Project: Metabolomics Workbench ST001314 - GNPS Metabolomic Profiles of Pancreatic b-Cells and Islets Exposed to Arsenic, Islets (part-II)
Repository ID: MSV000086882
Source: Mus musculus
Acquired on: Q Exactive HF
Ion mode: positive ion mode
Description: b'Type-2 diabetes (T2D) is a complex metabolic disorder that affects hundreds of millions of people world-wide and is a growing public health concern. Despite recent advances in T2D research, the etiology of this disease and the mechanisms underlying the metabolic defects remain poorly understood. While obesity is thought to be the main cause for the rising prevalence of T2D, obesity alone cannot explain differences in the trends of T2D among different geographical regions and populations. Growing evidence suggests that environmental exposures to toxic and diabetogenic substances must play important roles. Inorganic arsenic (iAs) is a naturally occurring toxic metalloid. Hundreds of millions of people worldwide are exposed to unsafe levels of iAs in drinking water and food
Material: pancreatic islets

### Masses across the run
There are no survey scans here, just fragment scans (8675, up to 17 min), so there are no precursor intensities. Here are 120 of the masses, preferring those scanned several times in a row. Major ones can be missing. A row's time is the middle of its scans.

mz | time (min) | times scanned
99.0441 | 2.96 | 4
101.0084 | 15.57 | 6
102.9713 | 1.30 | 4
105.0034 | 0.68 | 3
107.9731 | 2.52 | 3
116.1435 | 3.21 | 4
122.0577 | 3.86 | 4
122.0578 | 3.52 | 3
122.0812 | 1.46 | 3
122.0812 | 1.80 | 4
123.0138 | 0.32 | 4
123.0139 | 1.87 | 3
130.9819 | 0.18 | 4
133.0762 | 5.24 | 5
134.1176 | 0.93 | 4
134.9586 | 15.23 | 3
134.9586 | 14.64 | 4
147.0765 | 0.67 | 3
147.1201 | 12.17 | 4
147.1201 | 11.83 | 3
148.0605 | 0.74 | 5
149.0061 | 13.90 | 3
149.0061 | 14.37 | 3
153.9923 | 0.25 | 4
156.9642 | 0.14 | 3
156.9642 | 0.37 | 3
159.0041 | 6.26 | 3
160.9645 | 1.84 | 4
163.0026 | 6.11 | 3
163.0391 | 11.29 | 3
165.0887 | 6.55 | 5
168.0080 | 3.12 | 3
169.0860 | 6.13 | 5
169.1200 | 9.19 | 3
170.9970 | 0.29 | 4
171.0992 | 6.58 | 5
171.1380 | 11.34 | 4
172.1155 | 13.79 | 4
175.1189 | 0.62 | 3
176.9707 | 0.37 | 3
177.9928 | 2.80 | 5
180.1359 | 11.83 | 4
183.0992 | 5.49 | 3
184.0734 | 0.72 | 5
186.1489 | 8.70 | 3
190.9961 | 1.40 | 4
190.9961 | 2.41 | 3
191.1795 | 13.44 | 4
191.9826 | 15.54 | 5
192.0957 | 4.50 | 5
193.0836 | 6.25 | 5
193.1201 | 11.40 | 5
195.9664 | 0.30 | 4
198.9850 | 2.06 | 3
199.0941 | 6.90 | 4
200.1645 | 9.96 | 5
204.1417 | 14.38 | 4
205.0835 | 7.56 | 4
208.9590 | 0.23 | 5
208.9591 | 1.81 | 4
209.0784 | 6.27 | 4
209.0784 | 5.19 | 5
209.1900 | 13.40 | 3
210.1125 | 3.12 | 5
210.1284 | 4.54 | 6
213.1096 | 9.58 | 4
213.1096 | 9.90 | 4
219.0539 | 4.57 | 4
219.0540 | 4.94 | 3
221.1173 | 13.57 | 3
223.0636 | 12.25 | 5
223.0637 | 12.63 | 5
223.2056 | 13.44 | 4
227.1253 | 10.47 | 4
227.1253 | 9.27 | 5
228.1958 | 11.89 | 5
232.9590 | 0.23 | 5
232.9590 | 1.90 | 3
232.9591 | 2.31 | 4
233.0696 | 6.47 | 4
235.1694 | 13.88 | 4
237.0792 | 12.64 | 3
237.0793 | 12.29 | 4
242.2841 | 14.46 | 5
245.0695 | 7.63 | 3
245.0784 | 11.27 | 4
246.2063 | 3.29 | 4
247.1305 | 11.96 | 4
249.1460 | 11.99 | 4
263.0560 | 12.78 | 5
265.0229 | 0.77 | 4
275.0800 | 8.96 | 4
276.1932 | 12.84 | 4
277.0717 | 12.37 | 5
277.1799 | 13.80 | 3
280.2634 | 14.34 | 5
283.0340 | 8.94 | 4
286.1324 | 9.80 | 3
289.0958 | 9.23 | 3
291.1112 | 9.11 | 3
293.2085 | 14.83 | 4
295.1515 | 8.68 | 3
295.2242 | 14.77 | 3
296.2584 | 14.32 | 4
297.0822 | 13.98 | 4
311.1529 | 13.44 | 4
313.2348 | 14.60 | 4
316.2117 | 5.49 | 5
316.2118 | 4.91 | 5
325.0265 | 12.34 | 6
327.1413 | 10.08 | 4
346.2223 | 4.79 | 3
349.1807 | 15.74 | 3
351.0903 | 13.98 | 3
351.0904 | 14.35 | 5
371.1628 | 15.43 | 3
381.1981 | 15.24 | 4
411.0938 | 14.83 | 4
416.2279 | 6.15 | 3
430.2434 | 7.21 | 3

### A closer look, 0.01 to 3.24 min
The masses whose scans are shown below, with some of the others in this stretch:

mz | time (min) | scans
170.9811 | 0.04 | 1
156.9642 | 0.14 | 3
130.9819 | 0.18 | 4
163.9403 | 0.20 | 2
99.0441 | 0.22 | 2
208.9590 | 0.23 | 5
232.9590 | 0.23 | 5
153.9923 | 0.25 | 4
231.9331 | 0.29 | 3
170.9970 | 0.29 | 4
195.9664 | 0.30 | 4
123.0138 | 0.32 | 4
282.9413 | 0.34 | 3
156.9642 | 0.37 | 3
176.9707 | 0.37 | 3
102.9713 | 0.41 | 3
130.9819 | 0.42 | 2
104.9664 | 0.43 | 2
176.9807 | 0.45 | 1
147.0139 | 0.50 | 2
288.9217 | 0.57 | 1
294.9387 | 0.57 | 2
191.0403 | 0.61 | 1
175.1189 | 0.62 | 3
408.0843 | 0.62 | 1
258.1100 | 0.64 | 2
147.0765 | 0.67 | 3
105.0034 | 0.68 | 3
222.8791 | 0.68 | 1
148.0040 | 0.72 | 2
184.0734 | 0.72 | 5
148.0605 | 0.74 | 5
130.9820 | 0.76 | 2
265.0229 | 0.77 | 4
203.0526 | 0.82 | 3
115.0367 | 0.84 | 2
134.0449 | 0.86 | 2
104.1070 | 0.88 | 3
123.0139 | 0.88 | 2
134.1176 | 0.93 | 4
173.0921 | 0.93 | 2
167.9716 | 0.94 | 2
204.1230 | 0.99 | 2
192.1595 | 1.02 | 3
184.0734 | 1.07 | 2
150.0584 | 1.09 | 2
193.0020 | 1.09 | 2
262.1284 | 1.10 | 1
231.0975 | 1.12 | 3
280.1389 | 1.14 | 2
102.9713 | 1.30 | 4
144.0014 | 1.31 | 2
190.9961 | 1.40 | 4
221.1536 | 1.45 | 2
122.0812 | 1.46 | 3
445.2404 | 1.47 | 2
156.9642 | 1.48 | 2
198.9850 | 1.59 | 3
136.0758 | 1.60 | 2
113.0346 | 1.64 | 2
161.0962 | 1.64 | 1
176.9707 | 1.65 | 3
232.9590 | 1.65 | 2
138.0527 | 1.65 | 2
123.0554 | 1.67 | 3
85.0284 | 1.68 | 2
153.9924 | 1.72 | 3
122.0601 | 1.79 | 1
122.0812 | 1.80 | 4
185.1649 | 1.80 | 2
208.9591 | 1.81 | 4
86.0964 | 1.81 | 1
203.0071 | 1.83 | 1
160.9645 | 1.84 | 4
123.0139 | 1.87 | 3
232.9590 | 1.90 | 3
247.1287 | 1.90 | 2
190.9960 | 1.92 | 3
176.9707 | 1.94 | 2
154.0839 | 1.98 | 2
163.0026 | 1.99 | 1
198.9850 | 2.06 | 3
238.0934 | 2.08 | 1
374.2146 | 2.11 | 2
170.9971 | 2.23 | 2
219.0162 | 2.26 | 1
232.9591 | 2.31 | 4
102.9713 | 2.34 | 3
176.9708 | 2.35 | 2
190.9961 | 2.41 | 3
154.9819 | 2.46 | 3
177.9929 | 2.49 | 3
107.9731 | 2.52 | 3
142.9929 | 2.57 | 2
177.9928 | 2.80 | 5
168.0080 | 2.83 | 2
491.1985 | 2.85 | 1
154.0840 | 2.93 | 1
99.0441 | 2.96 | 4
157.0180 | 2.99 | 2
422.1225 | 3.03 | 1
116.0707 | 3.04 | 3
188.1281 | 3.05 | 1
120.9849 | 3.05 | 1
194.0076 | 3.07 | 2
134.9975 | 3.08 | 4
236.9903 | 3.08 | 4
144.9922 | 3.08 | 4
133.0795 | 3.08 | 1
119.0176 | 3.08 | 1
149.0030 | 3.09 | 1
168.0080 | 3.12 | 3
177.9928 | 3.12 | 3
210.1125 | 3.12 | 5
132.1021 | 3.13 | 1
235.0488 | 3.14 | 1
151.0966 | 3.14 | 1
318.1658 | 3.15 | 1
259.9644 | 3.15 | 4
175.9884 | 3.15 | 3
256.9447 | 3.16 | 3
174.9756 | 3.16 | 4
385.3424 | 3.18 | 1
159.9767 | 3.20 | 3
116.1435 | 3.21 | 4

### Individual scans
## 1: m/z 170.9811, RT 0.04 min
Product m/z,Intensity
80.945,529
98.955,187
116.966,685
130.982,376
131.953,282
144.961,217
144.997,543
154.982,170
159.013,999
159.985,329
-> Likely inorganic or metal-containing ion. Confidence 0.80.

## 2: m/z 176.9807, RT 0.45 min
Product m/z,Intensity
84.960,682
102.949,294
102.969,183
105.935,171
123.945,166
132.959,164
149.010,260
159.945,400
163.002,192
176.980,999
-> Likely inorganic or metal-containing ion. Confidence 0.65.

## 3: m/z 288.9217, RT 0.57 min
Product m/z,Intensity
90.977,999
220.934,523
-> Likely inorganic or metal-containing ion. Confidence 0.80.

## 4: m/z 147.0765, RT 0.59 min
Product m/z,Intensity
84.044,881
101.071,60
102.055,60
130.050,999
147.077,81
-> [M+H]+, C5H10N2O3, N=C(O)CCC(N)C(=O)O, Glutamine [level 2] Isomers are not excluded.
Peaks: 84.044: C4H6NO+; 101.071: C4H9N2O+; 102.055: C4H8NO2+; 130.050: C5H8NO3+; 147.077: precursor

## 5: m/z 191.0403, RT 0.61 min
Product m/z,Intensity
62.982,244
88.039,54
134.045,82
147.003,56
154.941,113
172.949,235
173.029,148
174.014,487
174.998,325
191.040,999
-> Comes out with scan 4, and together they fit one molecule, C5H10N2O3, as [M+H]+ there and [M+2Na-H]+ here. Without that clue: Mass differences fit NH3 to 174.014, H2O to 173.029. Formula: undetermined. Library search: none.

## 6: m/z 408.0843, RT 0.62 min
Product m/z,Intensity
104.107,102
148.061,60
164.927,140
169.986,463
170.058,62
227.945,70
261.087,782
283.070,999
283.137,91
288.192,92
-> Formula: undetermined. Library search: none.

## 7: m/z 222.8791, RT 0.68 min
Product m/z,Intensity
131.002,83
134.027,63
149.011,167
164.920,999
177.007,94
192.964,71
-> Likely inorganic or metal-containing ion. Confidence 0.80.

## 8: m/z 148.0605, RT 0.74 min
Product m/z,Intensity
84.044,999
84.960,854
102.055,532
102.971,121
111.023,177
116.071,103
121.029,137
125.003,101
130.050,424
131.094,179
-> [M+H]+ of C5H9NO4, probably glutamic acid, NC(CCC(=O)O)C(=O)O. Confidence 0.80.
Peaks: 84.044: C4H6NO+; 102.055: C4H8NO2+; 130.050: C5H8NO3+
Chance of each structure for C5H9NO4 [M+H]+: glutamic acid, NC(CCC(=O)O)C(=O)O, p=80%; none of these, p=20%

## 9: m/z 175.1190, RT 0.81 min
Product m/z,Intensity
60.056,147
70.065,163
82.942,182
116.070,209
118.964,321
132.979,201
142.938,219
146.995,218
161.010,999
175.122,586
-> Formula: undetermined. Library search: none.

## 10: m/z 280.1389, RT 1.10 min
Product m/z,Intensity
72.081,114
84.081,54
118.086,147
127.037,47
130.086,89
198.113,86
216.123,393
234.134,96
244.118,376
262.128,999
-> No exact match. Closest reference: a known compound, CC(C)CC(NC(C=O)C(O)C(O)C(O)CO)C(=O)O ([M+H]+ 294.1547), shifted by -14.0157 (-CH2). Likely C11H21NO7, observed as [M+H]+. The scaffold is a hypothesis.
Peaks: 72.081: C4H10N+; 118.086: C5H12NO2+; 216.123: C10H18NO4+; 234.134: C10H20NO5+; 244.118: C11H18NO5+; 262.128: C11H20NO6+

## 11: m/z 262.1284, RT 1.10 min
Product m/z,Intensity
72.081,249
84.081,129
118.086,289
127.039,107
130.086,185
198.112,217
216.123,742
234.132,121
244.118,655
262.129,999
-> Appears at about the same time as scan 10, and together they fit one molecule, C11H21NO7, as [M+H]+ there and [M+H-H2O]+ here. That would make the ion C11H20NO6+.
Peaks: 72.081: C4H10N+; 84.081: C5H10N+; 118.086: C5H12NO2+; 127.039: C6H7O3+; 130.086: C6H12NO2+; 198.112: C10H16NO3+; 216.123: C10H18NO4+; 244.118: C11H18NO5+; 262.129: precursor

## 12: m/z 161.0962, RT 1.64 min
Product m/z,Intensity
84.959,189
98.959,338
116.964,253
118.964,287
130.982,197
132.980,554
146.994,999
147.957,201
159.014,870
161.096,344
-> Ion formula probably C11H13O+. This spectrum alone may not be enough to confirm it. Much of the strong signal is not assigned to this ion.

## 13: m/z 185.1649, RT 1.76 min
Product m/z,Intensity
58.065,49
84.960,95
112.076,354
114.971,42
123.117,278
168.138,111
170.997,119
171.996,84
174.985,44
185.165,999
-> Ion formula C10H21N2O+; adduct and structure open. Confidence 0.93.
Peaks: 58.065: C3H8N+; 112.076: C6H10NO+; 123.117: C9H15+; 168.138: C10H18NO+; 185.165: precursor

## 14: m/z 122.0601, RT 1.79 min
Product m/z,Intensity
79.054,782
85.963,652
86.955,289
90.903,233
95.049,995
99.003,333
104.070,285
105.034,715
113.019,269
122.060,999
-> [M+H]+ of C7H7NO; a weak lead is Benzamide, NC(=O)c1ccccc1 or something close to it.

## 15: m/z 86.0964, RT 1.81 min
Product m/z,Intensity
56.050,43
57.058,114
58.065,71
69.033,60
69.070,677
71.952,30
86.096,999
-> C5H12N+; most likely C5H11N as [M+H]+. No structure assigned. Confidence 0.81.
Peaks: 56.050: C3H6N+; 58.065: C3H8N+; 69.070: C5H9+; 86.096: precursor

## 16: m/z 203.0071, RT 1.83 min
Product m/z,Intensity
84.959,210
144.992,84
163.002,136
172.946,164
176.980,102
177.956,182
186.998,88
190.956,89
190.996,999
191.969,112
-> Likely inorganic or metal-containing ion. Confidence 0.80.

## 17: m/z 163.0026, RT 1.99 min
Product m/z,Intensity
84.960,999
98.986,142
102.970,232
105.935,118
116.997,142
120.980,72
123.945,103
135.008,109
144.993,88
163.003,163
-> Likely inorganic or metal-containing ion. Confidence 0.80.

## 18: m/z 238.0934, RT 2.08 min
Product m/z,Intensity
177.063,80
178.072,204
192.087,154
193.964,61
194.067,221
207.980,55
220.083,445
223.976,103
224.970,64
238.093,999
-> C9H12N5O3+; most likely C9H11N5O3 as [M+H]+. No structure assigned. Confidence 0.99.
Peaks: 178.072: C7H8N5O+; 192.087: C8H10N5O+; 194.067: C7H8N5O2+; 220.083: C9H10N5O2+; 238.093: precursor
Chance of each structure for C9H11N5O3 [M+H]+: 7-[(1R,2S)-1,2-dihydroxypropyl]-2-imino-4aH-pteridin-4-one, CC(O)C(O)C1=NC2=NC(=N)NC(=O)C2N=C1, p=21%; Biopterin, CC(O)C(O)c1cnc2[nH]c(=N)nc(O)c2n1, p=21%; none of these, p=58%

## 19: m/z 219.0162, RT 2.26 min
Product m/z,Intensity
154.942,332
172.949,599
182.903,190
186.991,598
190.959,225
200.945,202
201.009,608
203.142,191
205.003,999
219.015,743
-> Reads as iron adduct ion (FeC4H14NO4Na+). Confidence 0.86.

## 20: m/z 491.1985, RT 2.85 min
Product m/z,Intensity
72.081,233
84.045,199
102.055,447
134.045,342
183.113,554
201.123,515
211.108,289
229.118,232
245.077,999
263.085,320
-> C19H31N4O11+; most likely C19H30N4O11 as [M+H]+. No structure assigned. Confidence 1.00. Likely class: Polypeptides.
Peaks: 72.081: C4H10N+; 84.045: C4H6NO+; 102.055: C4H8NO2+; 134.045: C4H8NO4+; 183.113: C9H15N2O2+; 201.123: C9H17N2O3+; 211.108: C10H15N2O3+; 229.118: C10H17N2O4+; 245.077: C9H13N2O6+
Chance of each structure for C19H30N4O11 [M+H]+: CC(C)C(NC(=O)C(N)CCC(=O)O)C(=O)NC(CCC(=O)O)C(=O)NC(CC(=O)O)C(=O)O (in silico), p=18%; none of these, p=82%

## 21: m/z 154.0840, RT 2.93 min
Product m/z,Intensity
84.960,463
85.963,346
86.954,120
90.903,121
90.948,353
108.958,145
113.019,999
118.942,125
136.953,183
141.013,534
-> Ion formula probably C6H13NNaO2+. This ion alone may not settle the call. Much of the strong signal is not assigned to this ion.

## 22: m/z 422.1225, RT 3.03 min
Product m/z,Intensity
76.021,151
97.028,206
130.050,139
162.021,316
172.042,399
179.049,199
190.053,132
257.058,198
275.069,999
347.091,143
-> C15H24N3O9S+; most likely C15H23N3O9S as [M+H]+. No structure assigned. Confidence 0.96. Likely class: Carboxylic acids and derivatives.
Peaks: 76.021: C2H6NS+; 97.028: C5H5O2+; 130.050: C5H8NO3+; 172.042: C7H10NO2S+; 190.053: C7H12NO3S+; 257.058: C10H13N2O4S+; 275.069: C10H15N2O5S+; 347.091: C13H19N2O7S+

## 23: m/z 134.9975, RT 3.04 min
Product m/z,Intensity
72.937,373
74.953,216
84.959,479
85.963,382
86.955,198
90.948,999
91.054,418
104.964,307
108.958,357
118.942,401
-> Likely inorganic or metal-containing ion. Confidence 0.80.

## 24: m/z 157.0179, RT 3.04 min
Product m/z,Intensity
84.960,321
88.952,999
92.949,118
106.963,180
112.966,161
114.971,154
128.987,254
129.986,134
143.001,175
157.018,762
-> Likely inorganic or metal-containing ion. Confidence 0.80.

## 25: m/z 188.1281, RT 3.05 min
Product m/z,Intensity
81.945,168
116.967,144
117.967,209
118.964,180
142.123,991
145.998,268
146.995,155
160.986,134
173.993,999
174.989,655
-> C9H18NO3+; most likely C9H17NO3 as [M+H]+. No structure assigned. Much of the strong signal is not assigned to this ion.

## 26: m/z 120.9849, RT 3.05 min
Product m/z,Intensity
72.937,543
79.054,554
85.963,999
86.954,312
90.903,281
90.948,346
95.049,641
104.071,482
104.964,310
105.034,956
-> Formula: undetermined. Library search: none.

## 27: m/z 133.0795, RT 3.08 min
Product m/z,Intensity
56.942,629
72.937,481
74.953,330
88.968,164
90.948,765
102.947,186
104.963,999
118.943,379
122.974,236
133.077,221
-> Likely inorganic or metal-containing ion. Confidence 0.80.

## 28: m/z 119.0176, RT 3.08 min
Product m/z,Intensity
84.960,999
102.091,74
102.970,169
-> Likely inorganic or metal-containing ion. Confidence 0.80.

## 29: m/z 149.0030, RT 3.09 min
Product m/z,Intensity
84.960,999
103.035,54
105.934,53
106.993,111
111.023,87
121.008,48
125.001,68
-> Reads as calcium adduct ion (CaC5H5N2O+). Confidence 0.62.

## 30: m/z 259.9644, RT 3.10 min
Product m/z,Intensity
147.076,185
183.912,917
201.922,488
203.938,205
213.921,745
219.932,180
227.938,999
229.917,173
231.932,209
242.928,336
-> Likely inorganic or metal-containing ion. Confidence 0.80.

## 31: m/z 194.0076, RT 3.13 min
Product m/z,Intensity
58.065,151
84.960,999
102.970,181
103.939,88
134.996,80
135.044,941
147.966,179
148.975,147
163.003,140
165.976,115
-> Likely inorganic or metal-containing ion. Confidence 0.80.

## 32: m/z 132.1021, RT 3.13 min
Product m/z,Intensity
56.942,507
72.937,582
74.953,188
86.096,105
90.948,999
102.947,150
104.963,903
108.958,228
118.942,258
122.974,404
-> Likely inorganic or metal-containing ion. Confidence 0.80.

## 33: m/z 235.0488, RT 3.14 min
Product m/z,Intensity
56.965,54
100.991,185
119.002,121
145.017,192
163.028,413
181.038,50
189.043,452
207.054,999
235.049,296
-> Likely metal adduct ion. Confidence 0.90.

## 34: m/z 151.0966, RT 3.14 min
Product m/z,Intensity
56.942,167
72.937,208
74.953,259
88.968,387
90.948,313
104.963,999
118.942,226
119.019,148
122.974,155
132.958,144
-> Likely inorganic or metal-containing ion. Confidence 0.80.

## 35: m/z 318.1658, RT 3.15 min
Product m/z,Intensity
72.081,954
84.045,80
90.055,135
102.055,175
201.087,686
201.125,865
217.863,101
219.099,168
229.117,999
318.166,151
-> C13H24N3O6+; most likely C13H23N3O6 as [M+H]+. No structure assigned. Confidence 0.98.
Peaks: 72.081: C4H10N+; 84.045: C4H6NO+; 90.055: C3H8NO2+; 102.055: C4H8NO2+; 201.087: C8H13N2O4+; 229.117: C10H17N2O4+; 318.166: precursor
Chance of each structure for C13H23N3O6 [M+H]+: Val-Glu-Ala, CC(NC(=O)C(CCC(=O)O)NC(=O)C(N)C(C)C)C(=O)O, p=45%; Val-Ala-Glu, CC(NC(=O)C(N)C(C)C)C(=O)NC(CCC(=O)O)C(=O)O, p=7%; none of these, p=48%

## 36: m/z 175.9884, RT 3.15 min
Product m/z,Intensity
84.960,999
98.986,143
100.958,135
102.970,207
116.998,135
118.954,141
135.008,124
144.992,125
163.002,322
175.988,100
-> Likely inorganic or metal-containing ion. Confidence 0.80.

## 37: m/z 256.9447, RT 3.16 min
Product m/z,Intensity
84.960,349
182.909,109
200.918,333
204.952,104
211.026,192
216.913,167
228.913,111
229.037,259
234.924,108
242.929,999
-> Likely inorganic or metal-containing ion. Confidence 0.80.

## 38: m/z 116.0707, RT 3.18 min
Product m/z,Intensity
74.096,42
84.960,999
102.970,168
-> Ion formula C5H10NO2+; adduct and structure open. Much of the strong signal is not assigned to this ion.

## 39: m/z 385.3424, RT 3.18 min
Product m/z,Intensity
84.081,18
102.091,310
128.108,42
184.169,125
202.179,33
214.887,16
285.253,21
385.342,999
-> C22H45N2O3+; most likely C22H44N2O3 as [M+H]+. No structure assigned. Confidence 0.97.
Peaks: 84.081: C5H10N+; 102.091: C5H12NO+; 128.108: C7H14NO+; 184.169: C11H22NO+; 202.179: C11H24NO2+; 285.253: C16H33N2O2+; 385.342: precursor

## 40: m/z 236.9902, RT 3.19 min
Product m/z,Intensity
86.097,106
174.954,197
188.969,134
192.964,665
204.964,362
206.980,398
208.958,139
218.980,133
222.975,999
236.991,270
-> Likely inorganic or metal-containing ion. Confidence 0.80.

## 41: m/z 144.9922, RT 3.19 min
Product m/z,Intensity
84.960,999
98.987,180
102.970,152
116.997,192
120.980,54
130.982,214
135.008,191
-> Likely inorganic or metal-containing ion. Confidence 0.80.

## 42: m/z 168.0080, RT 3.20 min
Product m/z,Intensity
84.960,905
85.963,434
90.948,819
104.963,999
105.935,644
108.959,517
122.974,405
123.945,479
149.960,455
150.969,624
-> Likely inorganic or metal-containing ion. Confidence 0.80.

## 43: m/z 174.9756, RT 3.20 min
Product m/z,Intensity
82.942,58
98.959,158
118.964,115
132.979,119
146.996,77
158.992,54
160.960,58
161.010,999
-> Likely inorganic or metal-containing ion. Confidence 0.80.

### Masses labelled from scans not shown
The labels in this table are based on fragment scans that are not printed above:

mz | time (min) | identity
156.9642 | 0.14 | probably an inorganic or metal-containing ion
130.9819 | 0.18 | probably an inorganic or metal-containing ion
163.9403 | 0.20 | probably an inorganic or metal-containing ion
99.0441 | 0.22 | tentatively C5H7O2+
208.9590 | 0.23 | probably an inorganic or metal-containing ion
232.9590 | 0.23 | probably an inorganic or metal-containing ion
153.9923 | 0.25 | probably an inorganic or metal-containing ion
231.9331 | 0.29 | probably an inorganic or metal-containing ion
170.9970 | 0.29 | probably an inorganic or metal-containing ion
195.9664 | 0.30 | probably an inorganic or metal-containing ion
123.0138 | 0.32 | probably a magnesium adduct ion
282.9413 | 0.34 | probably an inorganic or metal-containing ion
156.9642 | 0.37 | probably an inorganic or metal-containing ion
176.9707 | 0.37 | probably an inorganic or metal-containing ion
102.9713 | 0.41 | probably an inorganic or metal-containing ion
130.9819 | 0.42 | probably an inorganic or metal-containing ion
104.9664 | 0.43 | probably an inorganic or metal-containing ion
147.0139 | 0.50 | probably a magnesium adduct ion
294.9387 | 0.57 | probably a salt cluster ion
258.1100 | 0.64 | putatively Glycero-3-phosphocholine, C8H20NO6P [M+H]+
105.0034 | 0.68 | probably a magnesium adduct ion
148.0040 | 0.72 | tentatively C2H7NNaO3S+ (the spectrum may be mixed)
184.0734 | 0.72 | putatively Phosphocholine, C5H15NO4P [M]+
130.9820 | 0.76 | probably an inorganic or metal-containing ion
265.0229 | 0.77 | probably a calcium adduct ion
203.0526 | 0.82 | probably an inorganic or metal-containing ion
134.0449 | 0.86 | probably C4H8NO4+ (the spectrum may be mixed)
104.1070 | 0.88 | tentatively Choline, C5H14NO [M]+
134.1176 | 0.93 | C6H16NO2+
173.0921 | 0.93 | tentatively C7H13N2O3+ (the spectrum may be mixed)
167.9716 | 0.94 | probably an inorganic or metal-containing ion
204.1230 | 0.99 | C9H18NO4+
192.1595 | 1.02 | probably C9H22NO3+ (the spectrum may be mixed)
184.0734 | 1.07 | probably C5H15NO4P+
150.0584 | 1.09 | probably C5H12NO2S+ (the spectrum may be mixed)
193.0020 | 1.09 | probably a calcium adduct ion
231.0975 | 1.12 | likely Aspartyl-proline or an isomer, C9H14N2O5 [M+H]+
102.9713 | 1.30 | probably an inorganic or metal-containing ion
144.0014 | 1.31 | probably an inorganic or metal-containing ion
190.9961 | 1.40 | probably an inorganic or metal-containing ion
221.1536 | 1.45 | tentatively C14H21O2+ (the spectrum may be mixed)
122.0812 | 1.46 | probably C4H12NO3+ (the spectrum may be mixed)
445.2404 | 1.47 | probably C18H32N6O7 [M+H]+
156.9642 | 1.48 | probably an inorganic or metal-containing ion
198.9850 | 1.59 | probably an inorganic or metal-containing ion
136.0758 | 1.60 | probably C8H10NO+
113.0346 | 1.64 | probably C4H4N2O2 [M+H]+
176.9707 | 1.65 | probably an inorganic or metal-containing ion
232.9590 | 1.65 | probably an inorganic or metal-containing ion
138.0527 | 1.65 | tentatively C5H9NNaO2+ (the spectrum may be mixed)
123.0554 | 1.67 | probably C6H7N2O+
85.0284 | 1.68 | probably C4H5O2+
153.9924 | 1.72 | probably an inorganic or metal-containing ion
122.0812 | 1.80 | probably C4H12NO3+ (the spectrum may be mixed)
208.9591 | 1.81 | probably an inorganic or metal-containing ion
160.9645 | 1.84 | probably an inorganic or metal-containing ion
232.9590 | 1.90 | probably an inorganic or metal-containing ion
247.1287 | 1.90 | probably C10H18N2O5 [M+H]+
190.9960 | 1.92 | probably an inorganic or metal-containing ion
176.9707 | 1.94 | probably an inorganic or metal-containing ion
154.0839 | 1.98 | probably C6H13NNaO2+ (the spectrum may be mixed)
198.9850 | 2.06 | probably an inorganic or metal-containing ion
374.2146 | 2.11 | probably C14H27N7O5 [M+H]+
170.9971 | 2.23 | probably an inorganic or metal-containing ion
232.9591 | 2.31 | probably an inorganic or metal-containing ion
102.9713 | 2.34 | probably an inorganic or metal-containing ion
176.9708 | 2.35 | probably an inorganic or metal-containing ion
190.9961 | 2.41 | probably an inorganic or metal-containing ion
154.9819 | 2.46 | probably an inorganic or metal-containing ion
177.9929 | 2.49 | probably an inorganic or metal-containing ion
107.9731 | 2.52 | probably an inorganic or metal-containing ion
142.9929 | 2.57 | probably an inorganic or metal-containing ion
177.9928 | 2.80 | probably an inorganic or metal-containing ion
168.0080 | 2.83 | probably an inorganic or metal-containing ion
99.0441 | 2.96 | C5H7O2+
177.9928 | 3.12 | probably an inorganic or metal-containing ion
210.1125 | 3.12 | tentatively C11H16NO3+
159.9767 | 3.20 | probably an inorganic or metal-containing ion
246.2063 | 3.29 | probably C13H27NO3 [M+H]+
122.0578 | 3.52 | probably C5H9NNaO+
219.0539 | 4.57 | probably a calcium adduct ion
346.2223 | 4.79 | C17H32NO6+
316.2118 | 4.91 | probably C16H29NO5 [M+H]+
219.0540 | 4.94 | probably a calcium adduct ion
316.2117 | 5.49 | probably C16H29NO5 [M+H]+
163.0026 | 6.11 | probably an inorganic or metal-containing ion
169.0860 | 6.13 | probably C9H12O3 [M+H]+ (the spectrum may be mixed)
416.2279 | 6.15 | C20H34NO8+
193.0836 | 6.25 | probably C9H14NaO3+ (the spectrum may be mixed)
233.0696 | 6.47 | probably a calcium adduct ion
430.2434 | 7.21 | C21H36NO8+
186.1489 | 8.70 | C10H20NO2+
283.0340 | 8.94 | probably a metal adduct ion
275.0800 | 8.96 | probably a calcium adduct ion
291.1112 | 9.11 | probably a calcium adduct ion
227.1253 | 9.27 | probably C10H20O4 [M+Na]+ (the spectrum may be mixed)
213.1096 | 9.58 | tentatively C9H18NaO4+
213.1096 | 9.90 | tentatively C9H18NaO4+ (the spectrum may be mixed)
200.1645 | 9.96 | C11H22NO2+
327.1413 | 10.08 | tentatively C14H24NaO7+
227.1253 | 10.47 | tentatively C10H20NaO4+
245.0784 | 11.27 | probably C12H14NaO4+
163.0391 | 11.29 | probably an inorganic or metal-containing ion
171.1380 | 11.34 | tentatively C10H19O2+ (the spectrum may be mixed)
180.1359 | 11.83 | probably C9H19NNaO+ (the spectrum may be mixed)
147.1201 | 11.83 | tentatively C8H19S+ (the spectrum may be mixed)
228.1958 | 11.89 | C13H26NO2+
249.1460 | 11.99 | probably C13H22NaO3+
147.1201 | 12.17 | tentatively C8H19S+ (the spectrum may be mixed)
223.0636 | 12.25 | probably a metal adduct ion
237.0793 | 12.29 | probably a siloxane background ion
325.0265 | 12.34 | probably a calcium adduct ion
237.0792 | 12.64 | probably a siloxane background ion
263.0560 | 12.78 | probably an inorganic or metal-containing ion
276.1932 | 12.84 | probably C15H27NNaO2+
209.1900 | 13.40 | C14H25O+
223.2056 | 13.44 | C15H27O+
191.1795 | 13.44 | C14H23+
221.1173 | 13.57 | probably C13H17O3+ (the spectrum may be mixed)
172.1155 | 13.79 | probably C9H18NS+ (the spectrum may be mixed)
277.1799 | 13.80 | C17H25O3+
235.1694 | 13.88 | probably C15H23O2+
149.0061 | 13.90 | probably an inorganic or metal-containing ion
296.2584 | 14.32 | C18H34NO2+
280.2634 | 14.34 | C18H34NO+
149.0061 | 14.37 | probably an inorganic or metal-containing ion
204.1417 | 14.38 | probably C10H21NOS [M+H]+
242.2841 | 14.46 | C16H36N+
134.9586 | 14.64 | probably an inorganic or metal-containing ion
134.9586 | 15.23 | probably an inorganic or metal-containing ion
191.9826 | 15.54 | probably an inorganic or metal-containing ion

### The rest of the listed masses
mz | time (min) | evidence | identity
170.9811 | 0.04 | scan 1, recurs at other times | probably an inorganic or metal-containing ion (perhaps background, or a peak's tail)
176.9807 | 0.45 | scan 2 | probably an inorganic or metal-containing ion
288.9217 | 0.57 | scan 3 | probably an inorganic or metal-containing ion
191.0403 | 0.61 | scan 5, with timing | probably [M+2Na-H]+ of the molecule that gives 147.0765 (putatively Glutamine)
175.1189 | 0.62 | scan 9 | not assigned
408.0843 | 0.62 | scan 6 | not assigned
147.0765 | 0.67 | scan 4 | putatively Glutamine, C5H10N2O3 [M+H]+
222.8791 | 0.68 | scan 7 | probably an inorganic or metal-containing ion
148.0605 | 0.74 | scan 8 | likely glutamic acid, C5H9NO4 [M+H]+
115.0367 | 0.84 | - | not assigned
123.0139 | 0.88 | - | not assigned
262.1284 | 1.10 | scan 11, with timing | probably [M+H-H2O]+ of the molecule that gives 280.1389 (C11H21NO7)
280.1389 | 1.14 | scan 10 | probably C11H21NO7 [M+H]+
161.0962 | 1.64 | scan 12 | tentatively C11H13O+ (the spectrum may be mixed)
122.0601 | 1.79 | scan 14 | tentatively Benzamide or an isomer, C7H7NO [M+H]+
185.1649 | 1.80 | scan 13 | C10H21N2O+
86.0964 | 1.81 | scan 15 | probably C5H11N [M+H]+
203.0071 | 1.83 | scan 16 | probably an inorganic or metal-containing ion
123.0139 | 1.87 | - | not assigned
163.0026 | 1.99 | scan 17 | probably an inorganic or metal-containing ion
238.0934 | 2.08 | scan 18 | probably C9H11N5O3 [M+H]+
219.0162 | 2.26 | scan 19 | probably an iron adduct ion
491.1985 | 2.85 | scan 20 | probably C19H30N4O11 [M+H]+
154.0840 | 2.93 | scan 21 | tentatively C6H13NNaO2+ (the spectrum may be mixed)
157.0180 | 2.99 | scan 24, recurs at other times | probably an inorganic or metal-containing ion (perhaps background, or a peak's tail)
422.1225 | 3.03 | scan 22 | probably C15H23N3O9S [M+H]+
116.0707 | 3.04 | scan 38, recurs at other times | probably C5H10NO2+ (the spectrum may be mixed) (perhaps background, or a peak's tail)
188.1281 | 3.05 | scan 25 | probably C9H17NO3 [M+H]+ (the spectrum may be mixed)
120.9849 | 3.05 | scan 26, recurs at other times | not assigned (perhaps background, or a peak's tail)
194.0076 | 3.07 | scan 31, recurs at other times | probably an inorganic or metal-containing ion (perhaps background, or a peak's tail)
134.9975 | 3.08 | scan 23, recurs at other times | probably an inorganic or metal-containing ion (perhaps background, or a peak's tail)
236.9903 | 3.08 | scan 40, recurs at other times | probably an inorganic or metal-containing ion (perhaps background, or a peak's tail)
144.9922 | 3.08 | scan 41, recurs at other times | probably an inorganic or metal-containing ion (perhaps background, or a peak's tail)
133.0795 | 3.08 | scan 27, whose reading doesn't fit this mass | not assigned
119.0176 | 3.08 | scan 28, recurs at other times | probably an inorganic or metal-containing ion (perhaps background, or a peak's tail)
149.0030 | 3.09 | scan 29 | probably a calcium adduct ion
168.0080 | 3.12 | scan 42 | probably an inorganic or metal-containing ion
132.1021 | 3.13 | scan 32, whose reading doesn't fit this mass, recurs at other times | not assigned (perhaps background, or a peak's tail)
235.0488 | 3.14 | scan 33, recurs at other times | probably a metal adduct ion (perhaps background, or a peak's tail)
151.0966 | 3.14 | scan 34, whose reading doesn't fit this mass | not assigned
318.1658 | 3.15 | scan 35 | probably C13H23N3O6 [M+H]+
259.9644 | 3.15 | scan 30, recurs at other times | probably an inorganic or metal-containing ion (perhaps background, or a peak's tail)
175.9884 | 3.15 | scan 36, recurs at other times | probably an inorganic or metal-containing ion (perhaps background, or a peak's tail)
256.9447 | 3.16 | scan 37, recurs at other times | probably an inorganic or metal-containing ion (perhaps background, or a peak's tail)
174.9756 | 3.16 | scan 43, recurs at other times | probably an inorganic or metal-containing ion (perhaps background, or a peak's tail)
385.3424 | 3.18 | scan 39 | probably C22H44N2O3 [M+H]+
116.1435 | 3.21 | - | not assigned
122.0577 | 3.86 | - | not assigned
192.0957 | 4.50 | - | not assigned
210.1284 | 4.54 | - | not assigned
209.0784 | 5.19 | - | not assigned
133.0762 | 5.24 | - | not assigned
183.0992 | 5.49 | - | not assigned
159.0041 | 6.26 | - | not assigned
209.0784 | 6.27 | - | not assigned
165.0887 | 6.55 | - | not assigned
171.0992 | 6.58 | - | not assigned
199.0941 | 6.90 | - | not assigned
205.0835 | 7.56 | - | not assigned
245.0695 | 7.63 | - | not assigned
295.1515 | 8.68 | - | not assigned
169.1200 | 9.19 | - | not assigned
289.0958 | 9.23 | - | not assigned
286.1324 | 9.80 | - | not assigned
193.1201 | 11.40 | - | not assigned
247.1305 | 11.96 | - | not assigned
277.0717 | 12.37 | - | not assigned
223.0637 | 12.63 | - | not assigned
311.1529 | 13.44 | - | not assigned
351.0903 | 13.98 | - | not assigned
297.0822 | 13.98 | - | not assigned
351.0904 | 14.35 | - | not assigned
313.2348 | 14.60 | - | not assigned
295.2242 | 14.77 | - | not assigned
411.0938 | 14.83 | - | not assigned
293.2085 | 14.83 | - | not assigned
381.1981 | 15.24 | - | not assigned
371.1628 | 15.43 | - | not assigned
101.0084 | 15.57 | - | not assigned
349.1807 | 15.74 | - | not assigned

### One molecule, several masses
- At 0.67 min, 2 masses probably come from one molecule, putatively Glutamine (C5H10N2O3): 147.0765 [M+H]+ and 191.0403 [M+2Na-H]+.
- At 1.14 min, 2 masses probably come from one molecule, C11H21NO7: 280.1389 [M+H]+ and 262.1284 [M+H-H2O]+.